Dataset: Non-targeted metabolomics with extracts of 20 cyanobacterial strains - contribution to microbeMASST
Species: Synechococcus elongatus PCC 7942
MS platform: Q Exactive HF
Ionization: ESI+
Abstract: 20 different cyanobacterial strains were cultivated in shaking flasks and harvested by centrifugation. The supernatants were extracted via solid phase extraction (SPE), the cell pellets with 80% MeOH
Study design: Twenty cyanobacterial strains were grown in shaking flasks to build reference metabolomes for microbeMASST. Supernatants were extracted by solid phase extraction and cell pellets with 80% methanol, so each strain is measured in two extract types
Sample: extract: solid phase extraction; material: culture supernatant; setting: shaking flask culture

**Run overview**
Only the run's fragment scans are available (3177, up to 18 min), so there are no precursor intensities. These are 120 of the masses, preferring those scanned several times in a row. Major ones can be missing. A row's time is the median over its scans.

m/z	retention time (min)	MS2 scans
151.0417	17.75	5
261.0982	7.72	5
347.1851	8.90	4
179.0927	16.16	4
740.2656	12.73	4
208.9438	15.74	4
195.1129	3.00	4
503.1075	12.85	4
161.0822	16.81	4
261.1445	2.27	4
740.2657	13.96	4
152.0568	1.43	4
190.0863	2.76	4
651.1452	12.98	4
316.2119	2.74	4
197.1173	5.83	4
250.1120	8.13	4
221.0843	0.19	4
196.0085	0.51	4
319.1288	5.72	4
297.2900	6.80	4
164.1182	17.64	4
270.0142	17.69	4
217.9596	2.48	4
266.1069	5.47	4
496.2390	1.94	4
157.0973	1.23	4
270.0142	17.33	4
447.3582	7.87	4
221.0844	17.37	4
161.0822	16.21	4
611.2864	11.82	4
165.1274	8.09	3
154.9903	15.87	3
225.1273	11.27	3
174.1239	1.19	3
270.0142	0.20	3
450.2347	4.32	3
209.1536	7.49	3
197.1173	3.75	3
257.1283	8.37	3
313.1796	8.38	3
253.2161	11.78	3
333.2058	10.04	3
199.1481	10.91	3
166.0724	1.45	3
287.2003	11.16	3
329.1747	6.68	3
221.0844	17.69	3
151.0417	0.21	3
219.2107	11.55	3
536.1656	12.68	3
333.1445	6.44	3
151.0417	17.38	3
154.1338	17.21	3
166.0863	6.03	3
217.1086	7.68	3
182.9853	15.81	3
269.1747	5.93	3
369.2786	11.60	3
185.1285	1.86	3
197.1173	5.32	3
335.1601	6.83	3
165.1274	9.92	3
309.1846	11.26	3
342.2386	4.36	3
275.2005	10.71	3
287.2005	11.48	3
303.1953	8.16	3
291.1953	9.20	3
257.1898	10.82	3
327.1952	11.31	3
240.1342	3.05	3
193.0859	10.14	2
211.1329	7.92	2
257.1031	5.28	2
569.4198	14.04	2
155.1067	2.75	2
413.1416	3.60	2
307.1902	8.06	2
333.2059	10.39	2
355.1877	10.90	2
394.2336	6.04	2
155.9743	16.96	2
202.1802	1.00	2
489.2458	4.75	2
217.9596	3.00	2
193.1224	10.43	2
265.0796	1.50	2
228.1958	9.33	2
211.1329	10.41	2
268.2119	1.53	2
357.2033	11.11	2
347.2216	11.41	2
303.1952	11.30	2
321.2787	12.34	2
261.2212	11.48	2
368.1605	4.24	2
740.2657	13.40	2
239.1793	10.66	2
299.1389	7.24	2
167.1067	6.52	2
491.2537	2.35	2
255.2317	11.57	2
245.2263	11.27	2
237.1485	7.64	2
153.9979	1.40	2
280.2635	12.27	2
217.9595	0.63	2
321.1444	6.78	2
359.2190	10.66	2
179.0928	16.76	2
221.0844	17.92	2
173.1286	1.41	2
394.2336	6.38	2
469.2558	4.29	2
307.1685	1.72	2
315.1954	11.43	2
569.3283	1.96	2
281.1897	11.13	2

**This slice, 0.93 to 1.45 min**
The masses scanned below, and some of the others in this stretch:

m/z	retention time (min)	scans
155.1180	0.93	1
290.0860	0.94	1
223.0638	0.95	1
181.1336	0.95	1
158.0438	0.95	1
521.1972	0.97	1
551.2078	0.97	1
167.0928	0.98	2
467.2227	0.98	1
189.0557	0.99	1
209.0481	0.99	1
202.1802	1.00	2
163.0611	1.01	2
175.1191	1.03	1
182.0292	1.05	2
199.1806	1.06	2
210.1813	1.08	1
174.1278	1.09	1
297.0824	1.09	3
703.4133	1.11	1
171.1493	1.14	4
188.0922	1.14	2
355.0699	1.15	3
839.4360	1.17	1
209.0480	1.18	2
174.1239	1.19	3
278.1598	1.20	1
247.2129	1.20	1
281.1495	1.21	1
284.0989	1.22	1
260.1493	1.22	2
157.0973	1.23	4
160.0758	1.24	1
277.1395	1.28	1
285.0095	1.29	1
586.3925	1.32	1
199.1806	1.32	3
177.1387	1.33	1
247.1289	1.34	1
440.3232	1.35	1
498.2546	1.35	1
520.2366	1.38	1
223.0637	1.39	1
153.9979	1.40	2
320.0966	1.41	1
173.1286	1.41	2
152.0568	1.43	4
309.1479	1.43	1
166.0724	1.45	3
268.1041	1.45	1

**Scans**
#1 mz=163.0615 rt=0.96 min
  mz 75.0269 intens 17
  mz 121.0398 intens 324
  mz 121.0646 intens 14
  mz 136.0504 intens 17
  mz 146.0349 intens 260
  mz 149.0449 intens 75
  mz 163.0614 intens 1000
Likely formula C7H6N4O ([M+H]+, ion C7H7N4O+). Estimated probability 0.95.
Chance of each structure for C7H6N4O [M+H]+: 2-amino-4aH-pyrido[2,3-d]pyrimidin-4-one, NC1=NC(=O)C2C=CC=NC2=N1 (0.15); 2-amino-5-methylpyrrolo[2,3-d]pyrimidin-4-one, CC1=C2C(=O)N=C(N)N=C2N=C1 (0.08); 2-amino-4aH-pyrido[3,4-d]pyrimidin-4-one, NC1=NC(=O)C2C=CN=CC2=N1 (0.06); 2-amino-3H-pyrido[4,3-d]pyrimidin-4-one, Nc1nc2ccncc2c(=O)[nH]1 (0.04); other (0.67)
Peak assignments: 121.0398 C6H5N2O+ (CH2N2 lost); 136.0504 C6H6N3O+ (HCN lost); 146.0349 C7H4N3O+ (NH3 lost); 163.0614 precursor

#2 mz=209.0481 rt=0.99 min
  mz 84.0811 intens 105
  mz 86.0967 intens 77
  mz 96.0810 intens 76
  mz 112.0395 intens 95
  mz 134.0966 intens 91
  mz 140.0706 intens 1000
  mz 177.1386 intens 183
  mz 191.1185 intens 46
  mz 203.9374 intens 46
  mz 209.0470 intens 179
Reads as siloxane background ion. A better scan would help confirm this. Estimated probability 0.93.

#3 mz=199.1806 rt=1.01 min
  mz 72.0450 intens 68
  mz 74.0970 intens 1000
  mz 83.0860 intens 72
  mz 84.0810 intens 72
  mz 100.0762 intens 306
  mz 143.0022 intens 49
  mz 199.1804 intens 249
Likely formula C11H22N2O ([M+H]+, ion C11H23N2O+). Estimated probability 0.95. Class: Organic carbonic acids and derivatives.
Chance of each structure for C11H22N2O [M+H]+: 3-cyclohexyl-1,1-diethylurea, CCN(CC)C(=O)NC1CCCCC1 (0.20); other (0.80)
Peak assignments: 72.0450 C3H6NO+; 74.0970 C4H12N+; 83.0860 C6H11+; 84.0810 C5H10N+; 100.0762 C5H10NO+ (C6H13N lost); 199.1804 precursor

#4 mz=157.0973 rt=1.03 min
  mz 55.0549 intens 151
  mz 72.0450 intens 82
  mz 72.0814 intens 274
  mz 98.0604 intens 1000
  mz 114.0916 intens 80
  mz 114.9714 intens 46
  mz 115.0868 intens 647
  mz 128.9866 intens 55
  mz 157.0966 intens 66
The ion is C7H13N2O2+. Estimated probability 1.00.
Peak assignments: 55.0549 C4H7+; 72.0450 C3H6NO+ (C4H7NO lost); 72.0814 C4H10N+ (C3H3NO2 lost); 98.0604 C5H8NO+ (C2H5NO lost); 114.0916 C6H12NO+ (HNCO lost); 115.0868 C5H11N2O+ (C2H2O lost); 157.0966 precursor

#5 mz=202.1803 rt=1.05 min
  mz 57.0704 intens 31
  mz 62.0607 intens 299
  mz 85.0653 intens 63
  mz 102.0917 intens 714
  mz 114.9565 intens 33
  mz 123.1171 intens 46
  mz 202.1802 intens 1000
Putatively 4-Hydroxy-1-(2-hydroxyethyl)-2,2,6,6-tetramethylpiperidine (C11H23NO2, [M+H]+): CC1(C)CC(O)CC(C)(C)N1CCO.
Peak assignments: 57.0704 C4H9+; 62.0607 C2H8NO+; 85.0653 C5H9O+; 102.0917 C5H12NO+; 123.1171 C9H15+; 202.1802 precursor

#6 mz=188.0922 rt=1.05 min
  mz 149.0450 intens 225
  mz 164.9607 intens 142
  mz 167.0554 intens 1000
Reads as siloxane background ion. Estimated probability 0.95.

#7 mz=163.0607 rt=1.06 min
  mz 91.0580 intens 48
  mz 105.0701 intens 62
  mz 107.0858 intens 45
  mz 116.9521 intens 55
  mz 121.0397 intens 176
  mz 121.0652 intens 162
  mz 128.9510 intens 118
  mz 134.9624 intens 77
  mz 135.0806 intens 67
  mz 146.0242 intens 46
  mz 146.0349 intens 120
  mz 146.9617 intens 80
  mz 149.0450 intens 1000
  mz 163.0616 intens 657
Reads as siloxane background ion. Estimated probability 0.95.

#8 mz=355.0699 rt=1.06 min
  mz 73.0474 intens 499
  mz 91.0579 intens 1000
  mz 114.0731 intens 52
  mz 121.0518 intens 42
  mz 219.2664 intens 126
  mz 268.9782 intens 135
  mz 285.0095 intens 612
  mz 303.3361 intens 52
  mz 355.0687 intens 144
Reads as siloxane background ion. Estimated probability 0.95.

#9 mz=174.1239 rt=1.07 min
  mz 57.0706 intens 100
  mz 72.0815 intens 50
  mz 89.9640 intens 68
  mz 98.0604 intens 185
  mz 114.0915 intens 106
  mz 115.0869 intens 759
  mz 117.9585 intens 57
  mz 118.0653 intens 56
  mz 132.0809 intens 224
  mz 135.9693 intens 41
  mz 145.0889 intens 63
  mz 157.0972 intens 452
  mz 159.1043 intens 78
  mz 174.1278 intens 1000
Losses from the precursor: NH3 to 157.0972. Ranked ion formulas (unconfirmed): C7H16N3O2+, score 0.89. Top candidate: [M+H]+ of C7H15N3O2. Under C7H16N3O2+: assigned product ions: 157.0972 C7H13N2O2+, 115.0869 C5H11N2O+, 114.0915 C6H12NO+, 98.0604 C5H8NO+, 72.0815 C4H10N+, 57.0706 C4H9+. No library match.

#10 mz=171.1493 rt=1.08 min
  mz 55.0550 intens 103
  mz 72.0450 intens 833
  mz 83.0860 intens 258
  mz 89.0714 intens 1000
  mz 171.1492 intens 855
Likely formula C9H18N2O ([M+H]+, ion C9H19N2O+). Estimated probability 0.91.
Chance of each structure for C9H18N2O [M+H]+: 3-Cyclohexyl-1,1-dimethylurea, CN(C)C(=O)NC1CCCCC1 (0.28); other (0.72)
Peak assignments: 55.0550 C4H7+; 72.0450 C3H6NO+ (C6H13N lost); 83.0860 C6H11+ (C3H8N2O lost); 89.0714 C3H9N2O+ (C6H10 lost); 171.1492 precursor

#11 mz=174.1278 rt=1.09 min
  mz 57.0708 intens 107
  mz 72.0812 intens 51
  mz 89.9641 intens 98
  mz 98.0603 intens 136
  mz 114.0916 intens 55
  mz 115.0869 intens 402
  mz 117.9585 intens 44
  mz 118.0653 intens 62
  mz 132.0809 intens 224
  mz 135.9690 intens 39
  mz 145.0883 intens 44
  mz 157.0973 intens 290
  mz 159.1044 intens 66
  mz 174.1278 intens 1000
The ion is C12H16N+.

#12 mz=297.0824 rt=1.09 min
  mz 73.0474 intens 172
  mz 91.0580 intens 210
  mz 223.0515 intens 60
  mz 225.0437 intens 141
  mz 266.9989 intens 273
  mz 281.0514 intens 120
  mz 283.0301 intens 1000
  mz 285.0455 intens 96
Likely iron adduct ion: FeC10H25O4S+. Estimated probability 0.68.

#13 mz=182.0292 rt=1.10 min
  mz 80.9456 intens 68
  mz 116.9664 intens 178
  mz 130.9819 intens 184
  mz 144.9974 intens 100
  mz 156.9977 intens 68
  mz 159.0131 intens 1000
Reads as inorganic or metal-containing ion. A better scan would help confirm this. Estimated probability 0.78.

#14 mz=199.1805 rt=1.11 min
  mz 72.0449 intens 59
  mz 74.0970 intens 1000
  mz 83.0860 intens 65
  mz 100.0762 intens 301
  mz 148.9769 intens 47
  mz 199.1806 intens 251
Likely formula C11H22N2O ([M+H]+, ion C11H23N2O+). Estimated probability 0.96. Class: Organic carbonic acids and derivatives.
Chance of each structure for C11H22N2O [M+H]+: 3-cyclohexyl-1,1-diethylurea, CCN(CC)C(=O)NC1CCCCC1 (0.20); other (0.80)
Peak assignments: 72.0449 C3H6NO+; 74.0970 C4H12N+; 83.0860 C6H11+; 100.0762 C5H10NO+ (C6H13N lost); 199.1806 precursor

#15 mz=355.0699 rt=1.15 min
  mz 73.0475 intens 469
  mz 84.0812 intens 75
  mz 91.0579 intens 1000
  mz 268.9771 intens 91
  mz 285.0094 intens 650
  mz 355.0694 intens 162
Reads as siloxane background ion. Estimated probability 0.95.

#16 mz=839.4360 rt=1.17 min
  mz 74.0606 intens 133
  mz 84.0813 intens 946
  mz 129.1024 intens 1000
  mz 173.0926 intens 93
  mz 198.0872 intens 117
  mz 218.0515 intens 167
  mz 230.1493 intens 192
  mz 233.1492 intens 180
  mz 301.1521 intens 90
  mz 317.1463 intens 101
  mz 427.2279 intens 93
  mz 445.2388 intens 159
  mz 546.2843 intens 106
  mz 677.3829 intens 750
Fragments with one fitting formula: 173.0926 C7H13N2O3+, 129.1024 C6H13N2O+, 84.0813 C5H10N+, 74.0606 C3H8NO+. Often a marker: 84.0813 (lysine or pipecolate immonium); isomers are possible. Formula: undetermined. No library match.

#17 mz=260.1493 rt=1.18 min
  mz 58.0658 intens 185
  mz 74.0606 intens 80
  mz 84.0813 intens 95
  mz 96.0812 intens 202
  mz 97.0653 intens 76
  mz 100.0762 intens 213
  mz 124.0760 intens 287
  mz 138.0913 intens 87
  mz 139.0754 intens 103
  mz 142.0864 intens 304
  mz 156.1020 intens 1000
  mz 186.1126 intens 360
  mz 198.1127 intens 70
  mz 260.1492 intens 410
Likely formula C12H21NO5 ([M+H]+, ion C12H22NO5+). Estimated probability 0.73.
Peak assignments: 58.0658 C3H8N+; 74.0606 C3H8NO+; 84.0813 C5H10N+; 96.0812 C6H10N+; 97.0653 C6H9O+; 100.0762 C5H10NO+; 124.0760 C7H10NO+; 138.0913 C8H12NO+; 139.0754 C8H11O2+; 142.0864 C7H12NO2+; 156.1020 C8H14NO2+; 186.1126 C9H16NO3+ (C3H6O2 lost); 198.1127 C10H16NO3+ (C2H6O2 lost); 260.1492 precursor

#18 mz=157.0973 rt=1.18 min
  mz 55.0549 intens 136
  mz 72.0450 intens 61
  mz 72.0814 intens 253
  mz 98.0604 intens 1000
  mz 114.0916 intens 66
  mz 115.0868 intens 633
The ion is C7H13N2O2+. Estimated probability 1.00.
Peak assignments: 55.0549 C4H7+; 72.0450 C3H6NO+ (C4H7NO lost); 72.0814 C4H10N+ (C3H3NO2 lost); 98.0604 C5H8NO+ (C2H5NO lost); 114.0916 C6H12NO+ (HNCO lost); 115.0868 C5H11N2O+ (C2H2O lost)

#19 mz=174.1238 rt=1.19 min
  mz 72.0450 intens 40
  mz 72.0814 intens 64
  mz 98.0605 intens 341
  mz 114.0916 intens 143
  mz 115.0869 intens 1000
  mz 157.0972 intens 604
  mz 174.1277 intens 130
Likely formula C7H15N3O2 ([M+H]+, ion C7H16N3O2+). Estimated probability 0.82.
Chance of each structure for C7H15N3O2 [M+H]+: N-[4-(carbamoylamino)butyl]acetamide, CC(=O)NCCCCNC(N)=O (in silico) (0.20); other (0.80)
Peak assignments: 72.0450 C3H6NO+; 72.0814 C4H10N+; 98.0605 C5H8NO+ (C2H8N2O lost); 114.0916 C6H12NO+ (CH4N2O lost); 115.0869 C5H11N2O+ (C2H5NO lost); 157.0972 C7H13N2O2+ (NH3 lost)

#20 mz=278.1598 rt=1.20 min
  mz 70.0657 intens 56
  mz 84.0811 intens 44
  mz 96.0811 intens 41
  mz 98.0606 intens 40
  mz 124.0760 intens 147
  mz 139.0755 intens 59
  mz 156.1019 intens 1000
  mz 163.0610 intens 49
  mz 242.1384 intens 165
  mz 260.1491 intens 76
Likely formula C12H23NO6 ([M+H]+, ion C12H24NO6+). Estimated probability 0.95. Class: Organooxygen compounds.
Chance of each structure for C12H23NO6 [M+H]+: COC(C)C(=O)NC(C(C)O)C(C)(O)C(C=O)OC (0.13); COC(C)C(=O)NC1C(C)OC(O)C(OC)C1(C)O (in silico) (0.03); other (0.84)
Peak assignments: 70.0657 C4H8N+; 84.0811 C5H10N+; 96.0811 C6H10N+; 98.0606 C5H8NO+; 124.0760 C7H10NO+; 139.0755 C8H11O2+; 156.1019 C8H14NO2+; 163.0610 C6H11O5+; 242.1384 C12H20NO4+ (2 H2O lost); 260.1491 C12H22NO5+ (H2O lost)

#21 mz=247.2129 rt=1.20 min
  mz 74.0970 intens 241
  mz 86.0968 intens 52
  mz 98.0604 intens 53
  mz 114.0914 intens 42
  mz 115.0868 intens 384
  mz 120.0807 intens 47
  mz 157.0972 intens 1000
Fragments with one fitting formula: 115.0868 C5H11N2O+, 86.0968 C5H12N+, 74.0970 C4H12N+. Ranked ion formulas (unconfirmed): C11H27N4O2+, score 0.31. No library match.

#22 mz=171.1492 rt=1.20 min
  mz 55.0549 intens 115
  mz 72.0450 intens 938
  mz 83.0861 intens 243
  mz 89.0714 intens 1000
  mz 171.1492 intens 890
Likely formula C9H18N2O ([M+H]+, ion C9H19N2O+). Estimated probability 0.90.
Chance of each structure for C9H18N2O [M+H]+: 3-Cyclohexyl-1,1-dimethylurea, CN(C)C(=O)NC1CCCCC1 (0.28); other (0.72)
Peak assignments: 55.0549 C4H7+; 72.0450 C3H6NO+ (C6H13N lost); 83.0861 C6H11+ (C3H8N2O lost); 89.0714 C3H9N2O+ (C6H10 lost); 171.1492 precursor

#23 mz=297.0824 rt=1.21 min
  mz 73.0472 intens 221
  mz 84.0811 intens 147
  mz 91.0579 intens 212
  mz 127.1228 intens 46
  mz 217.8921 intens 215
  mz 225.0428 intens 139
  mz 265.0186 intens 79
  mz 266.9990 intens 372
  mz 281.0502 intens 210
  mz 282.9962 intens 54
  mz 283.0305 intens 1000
Likely iron adduct ion: FeC10H25O4S+. Estimated probability 0.68.

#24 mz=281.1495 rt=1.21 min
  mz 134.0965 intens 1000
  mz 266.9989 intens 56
Likely formula C14H20N2O4 ([M+H]+, ion C14H21N2O4+). Estimated probability 0.73.
Chance of each structure for C14H20N2O4 [M+H]+: CNC(Cc1ccccc1)C(=O)NC(C(=O)O)C(C)O (0.14); 2-[[4-(dimethylamino)phenyl]methylamino]pentanedioic acid, CN(C)c1ccc(CNC(CCC(=O)O)C(=O)O)cc1 (0.07); other (0.79)
Peak assignments: 134.0965 C9H12N+

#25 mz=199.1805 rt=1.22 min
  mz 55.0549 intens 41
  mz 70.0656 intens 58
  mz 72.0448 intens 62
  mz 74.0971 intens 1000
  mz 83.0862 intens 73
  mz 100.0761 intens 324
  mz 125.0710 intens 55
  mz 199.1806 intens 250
Likely formula C11H22N2O ([M+H]+, ion C11H23N2O+). Estimated probability 0.95. Class: Organic carbonic acids and derivatives.
Chance of each structure for C11H22N2O [M+H]+: 3-cyclohexyl-1,1-diethylurea, CCN(CC)C(=O)NC1CCCCC1 (0.20); other (0.80)
Peak assignments: 55.0549 C4H7+; 70.0656 C4H8N+; 72.0448 C3H6NO+; 74.0971 C4H12N+; 83.0862 C6H11+; 100.0761 C5H10NO+ (C6H13N lost); 199.1806 precursor

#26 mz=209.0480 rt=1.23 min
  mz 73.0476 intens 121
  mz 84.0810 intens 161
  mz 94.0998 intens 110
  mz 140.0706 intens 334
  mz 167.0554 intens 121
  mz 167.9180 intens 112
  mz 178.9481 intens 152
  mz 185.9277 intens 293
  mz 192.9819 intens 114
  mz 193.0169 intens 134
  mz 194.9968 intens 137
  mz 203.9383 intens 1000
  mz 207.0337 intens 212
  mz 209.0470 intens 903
Reads as inorganic or metal-containing ion. A better scan would help confirm this. Estimated probability 0.78.

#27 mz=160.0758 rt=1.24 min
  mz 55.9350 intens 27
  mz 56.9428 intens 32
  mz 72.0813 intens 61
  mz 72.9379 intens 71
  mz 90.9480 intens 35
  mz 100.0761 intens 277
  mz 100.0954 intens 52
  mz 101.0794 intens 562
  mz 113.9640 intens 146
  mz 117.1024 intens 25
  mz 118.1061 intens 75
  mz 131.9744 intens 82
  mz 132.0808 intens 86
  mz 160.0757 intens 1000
Best ion formula, uncertain: C10H10NO+. This spectrum alone may not be enough to confirm it.

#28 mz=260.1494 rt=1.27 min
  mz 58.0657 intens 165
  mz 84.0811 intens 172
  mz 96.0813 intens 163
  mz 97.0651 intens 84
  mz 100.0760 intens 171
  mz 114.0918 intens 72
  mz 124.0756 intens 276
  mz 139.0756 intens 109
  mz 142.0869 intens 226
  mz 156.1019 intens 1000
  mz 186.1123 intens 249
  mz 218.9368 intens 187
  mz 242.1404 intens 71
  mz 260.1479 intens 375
Comes out with scan 20, and the two masses fit one molecule, C12H23NO6, as [M+H]+ there and [M+H-H2O]+ here. That would make the ion C12H22NO5+.
Peak assignments: 58.0657 C3H8N+; 84.0811 C5H10N+; 96.0813 C6H10N+; 97.0651 C6H9O+; 100.0760 C5H10NO+; 114.0918 C6H12NO+; 124.0756 C7H10NO+; 139.0756 C8H11O2+; 142.0869 C7H12NO2+; 156.1019 C8H14NO2+; 186.1123 C9H16NO3+ (C3H6O2 lost); 260.1479 precursor

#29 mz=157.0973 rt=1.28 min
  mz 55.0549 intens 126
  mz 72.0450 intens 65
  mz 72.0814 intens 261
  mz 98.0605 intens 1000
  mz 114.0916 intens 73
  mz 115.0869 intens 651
Comes out with scan 19, and together they fit one molecule, C7H15N3O2, as [M+H]+ there and [M+H-NH3]+ here. That would make the ion C7H13N2O2+.
Peak assignments: 55.0549 C4H7+; 72.0450 C3H6NO+ (C4H7NO lost); 72.0814 C4H10N+ (C3H3NO2 lost); 98.0605 C5H8NO+ (C2H5NO lost); 114.0916 C6H12NO+ (HNCO lost); 115.0869 C5H11N2O+ (C2H2O lost)

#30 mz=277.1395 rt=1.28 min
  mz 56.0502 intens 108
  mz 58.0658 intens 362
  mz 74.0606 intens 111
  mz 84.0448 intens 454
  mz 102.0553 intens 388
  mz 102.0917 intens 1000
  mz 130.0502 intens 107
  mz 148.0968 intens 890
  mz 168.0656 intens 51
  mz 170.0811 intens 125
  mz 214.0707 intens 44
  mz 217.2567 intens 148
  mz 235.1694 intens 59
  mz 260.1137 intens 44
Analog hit: gamma-Glutamylleucine | CC(C)CC(NC(=O)CCC(N)C(=O)O)C(=O)O | [M+H]+ | delta +15.9949 | +O. 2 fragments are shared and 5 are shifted. So [M+H]+ of C11H20N2O6. The scaffold is a hypothesis.
Peak assignments: 56.0502 C3H6N+; 84.0448 C4H6NO+; 102.0553 C4H8NO2+; 102.0917 C5H12NO+; 130.0502 C5H8NO3+; 148.0968 C6H14NO3+; 260.1137 C11H18NO6+ (NH3 lost)

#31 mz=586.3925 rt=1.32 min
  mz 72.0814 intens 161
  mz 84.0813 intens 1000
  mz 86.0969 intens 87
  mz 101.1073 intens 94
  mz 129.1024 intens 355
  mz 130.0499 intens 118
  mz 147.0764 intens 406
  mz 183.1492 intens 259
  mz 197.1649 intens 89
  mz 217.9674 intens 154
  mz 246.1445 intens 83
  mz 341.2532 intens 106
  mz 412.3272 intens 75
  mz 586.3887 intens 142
Fragments with one fitting formula: 147.0764 C5H11N2O3+, 130.0499 C5H8NO3+, 129.1024 C6H13N2O+, 101.1073 C5H13N2+, 86.0969 C5H12N+, 84.0813 C5H10N+, 72.0814 C4H10N+. Often a marker: 84.0813 (lysine or pipecolate immonium); isomers are possible. Formula: undetermined. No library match.

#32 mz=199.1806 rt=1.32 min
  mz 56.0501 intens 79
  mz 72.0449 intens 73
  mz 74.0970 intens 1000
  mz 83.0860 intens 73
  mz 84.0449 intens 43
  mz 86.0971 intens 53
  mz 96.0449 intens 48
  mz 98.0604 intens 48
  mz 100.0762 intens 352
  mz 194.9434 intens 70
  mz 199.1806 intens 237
The ion is C11H23N2O+. Estimated probability 1.00. Class: Organic carbonic acids and derivatives.
Peak assignments: 56.0501 C3H6N+; 72.0449 C3H6NO+; 74.0970 C4H12N+; 83.0860 C6H11+; 84.0449 C4H6NO+; 86.0971 C5H12N+; 96.0449 C5H6NO+; 98.0604 C5H8NO+; 100.0762 C5H10NO+ (C6H13N lost); 199.1806 precursor

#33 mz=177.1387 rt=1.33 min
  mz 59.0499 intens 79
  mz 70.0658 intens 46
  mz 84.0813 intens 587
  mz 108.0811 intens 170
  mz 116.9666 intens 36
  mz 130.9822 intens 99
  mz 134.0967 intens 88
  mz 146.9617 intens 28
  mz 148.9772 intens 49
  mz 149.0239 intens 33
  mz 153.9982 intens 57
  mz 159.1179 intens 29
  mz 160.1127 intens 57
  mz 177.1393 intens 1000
The ion is C11H17N2+. Estimated probability 1.00.
Peak assignments: 70.0658 C4H8N+; 84.0813 C5H10N+ (C6H7N lost); 108.0811 C7H10N+ (C4H7N lost); 134.0967 C9H12N+ (C2H5N lost); 160.1127 C11H14N+ (NH3 lost); 177.1393 precursor

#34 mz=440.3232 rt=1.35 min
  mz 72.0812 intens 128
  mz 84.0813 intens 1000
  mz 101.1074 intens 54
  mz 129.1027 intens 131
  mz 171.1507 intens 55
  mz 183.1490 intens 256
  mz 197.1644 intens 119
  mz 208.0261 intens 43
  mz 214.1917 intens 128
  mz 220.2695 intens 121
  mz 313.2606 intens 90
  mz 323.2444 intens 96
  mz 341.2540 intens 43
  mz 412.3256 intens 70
Fragments with one fitting formula: 129.1027 C6H13N2O+, 101.1074 C5H13N2+, 84.0813 C5H10N+, 72.0812 C4H10N+. Often a marker: 84.0813 (lysine or pipecolate immonium); isomers are possible. Ranked ion formulas (unconfirmed): C22H42N5O4+, score 0.25. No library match.

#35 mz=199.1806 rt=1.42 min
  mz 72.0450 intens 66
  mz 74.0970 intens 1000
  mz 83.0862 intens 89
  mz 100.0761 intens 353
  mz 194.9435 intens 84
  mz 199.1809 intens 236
Likely formula C11H22N2O ([M+H]+, ion C11H23N2O+). Estimated probability 0.95.
Chance of each structure for C11H22N2O [M+H]+: 3-cyclohexyl-1,1-diethylurea, CCN(CC)C(=O)NC1CCCCC1 (0.20); other (0.80)
Peak assignments: 72.0450 C3H6NO+; 74.0970 C4H12N+; 83.0862 C6H11+; 100.0761 C5H10NO+ (C6H13N lost); 199.1809 precursor

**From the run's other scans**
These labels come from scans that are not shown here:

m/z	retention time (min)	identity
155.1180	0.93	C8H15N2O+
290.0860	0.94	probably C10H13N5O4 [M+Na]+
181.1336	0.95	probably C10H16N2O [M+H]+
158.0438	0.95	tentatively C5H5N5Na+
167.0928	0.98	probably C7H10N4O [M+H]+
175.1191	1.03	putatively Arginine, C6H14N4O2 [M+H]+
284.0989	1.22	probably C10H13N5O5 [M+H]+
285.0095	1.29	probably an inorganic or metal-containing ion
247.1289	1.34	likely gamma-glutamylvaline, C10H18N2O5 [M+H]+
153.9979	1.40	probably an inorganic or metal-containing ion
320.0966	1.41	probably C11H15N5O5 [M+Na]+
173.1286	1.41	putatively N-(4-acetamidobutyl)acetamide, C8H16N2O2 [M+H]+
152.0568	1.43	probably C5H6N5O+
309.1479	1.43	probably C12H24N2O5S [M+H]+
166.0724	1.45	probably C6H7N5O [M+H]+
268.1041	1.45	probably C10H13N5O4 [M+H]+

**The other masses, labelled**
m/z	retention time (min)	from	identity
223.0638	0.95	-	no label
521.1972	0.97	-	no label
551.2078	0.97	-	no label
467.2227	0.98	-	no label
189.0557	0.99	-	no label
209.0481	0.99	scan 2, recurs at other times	probably a siloxane background ion (perhaps background, or a peak's tail)
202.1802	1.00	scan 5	putatively 4-Hydroxy-1-(2-hydroxyethyl)-2,2,6,6-tetramethylpiperidine, C11H23NO2 [M+H]+, usually a lab contaminant
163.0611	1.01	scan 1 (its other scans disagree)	probably C7H6N4O [M+H]+
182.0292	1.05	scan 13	probably an inorganic or metal-containing ion
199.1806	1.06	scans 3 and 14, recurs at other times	probably C11H22N2O [M+H]+ (perhaps background, or a peak's tail)
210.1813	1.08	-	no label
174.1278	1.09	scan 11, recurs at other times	probably C12H16N+ (perhaps background, or a peak's tail)
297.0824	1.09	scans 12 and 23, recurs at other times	probably an iron adduct ion (perhaps background, or a peak's tail)
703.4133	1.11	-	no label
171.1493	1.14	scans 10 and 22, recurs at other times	probably C9H18N2O [M+H]+ (perhaps background, or a peak's tail)
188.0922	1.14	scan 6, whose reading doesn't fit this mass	no label
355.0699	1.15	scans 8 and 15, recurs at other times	probably a siloxane background ion (perhaps background, or a peak's tail)
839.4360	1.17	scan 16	no label
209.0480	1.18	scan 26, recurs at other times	probably an inorganic or metal-containing ion (perhaps background, or a peak's tail)
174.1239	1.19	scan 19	probably C7H15N3O2 [M+H]+
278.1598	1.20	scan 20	probably C12H23NO6 [M+H]+
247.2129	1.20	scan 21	no label
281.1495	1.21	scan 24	probably C14H20N2O4 [M+H]+
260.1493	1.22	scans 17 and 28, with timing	probably [M+H-H2O]+ of the molecule that gives 278.1598 (C12H23NO6)
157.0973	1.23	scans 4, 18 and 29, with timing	probably [M+H-NH3]+ of the molecule that gives 174.1239 (C7H15N3O2)
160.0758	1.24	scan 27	tentatively C10H10NO+
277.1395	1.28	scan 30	probably C11H20N2O6 [M+H]+
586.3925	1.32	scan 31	no label
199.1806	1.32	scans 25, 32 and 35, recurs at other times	probably C11H22N2O [M+H]+ (perhaps background, or a peak's tail)
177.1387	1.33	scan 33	C11H17N2+
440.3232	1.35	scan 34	no label
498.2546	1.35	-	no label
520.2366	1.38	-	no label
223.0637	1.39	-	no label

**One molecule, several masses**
- At 1.19 min, 2 masses probably come from one molecule, C7H15N3O2: 174.1239 [M+H]+ and 157.0973 [M+H-NH3]+.
- At 1.20 min, 2 masses probably come from one molecule, C12H23NO6: 278.1598 [M+H]+ and 260.1493 [M+H-H2O]+.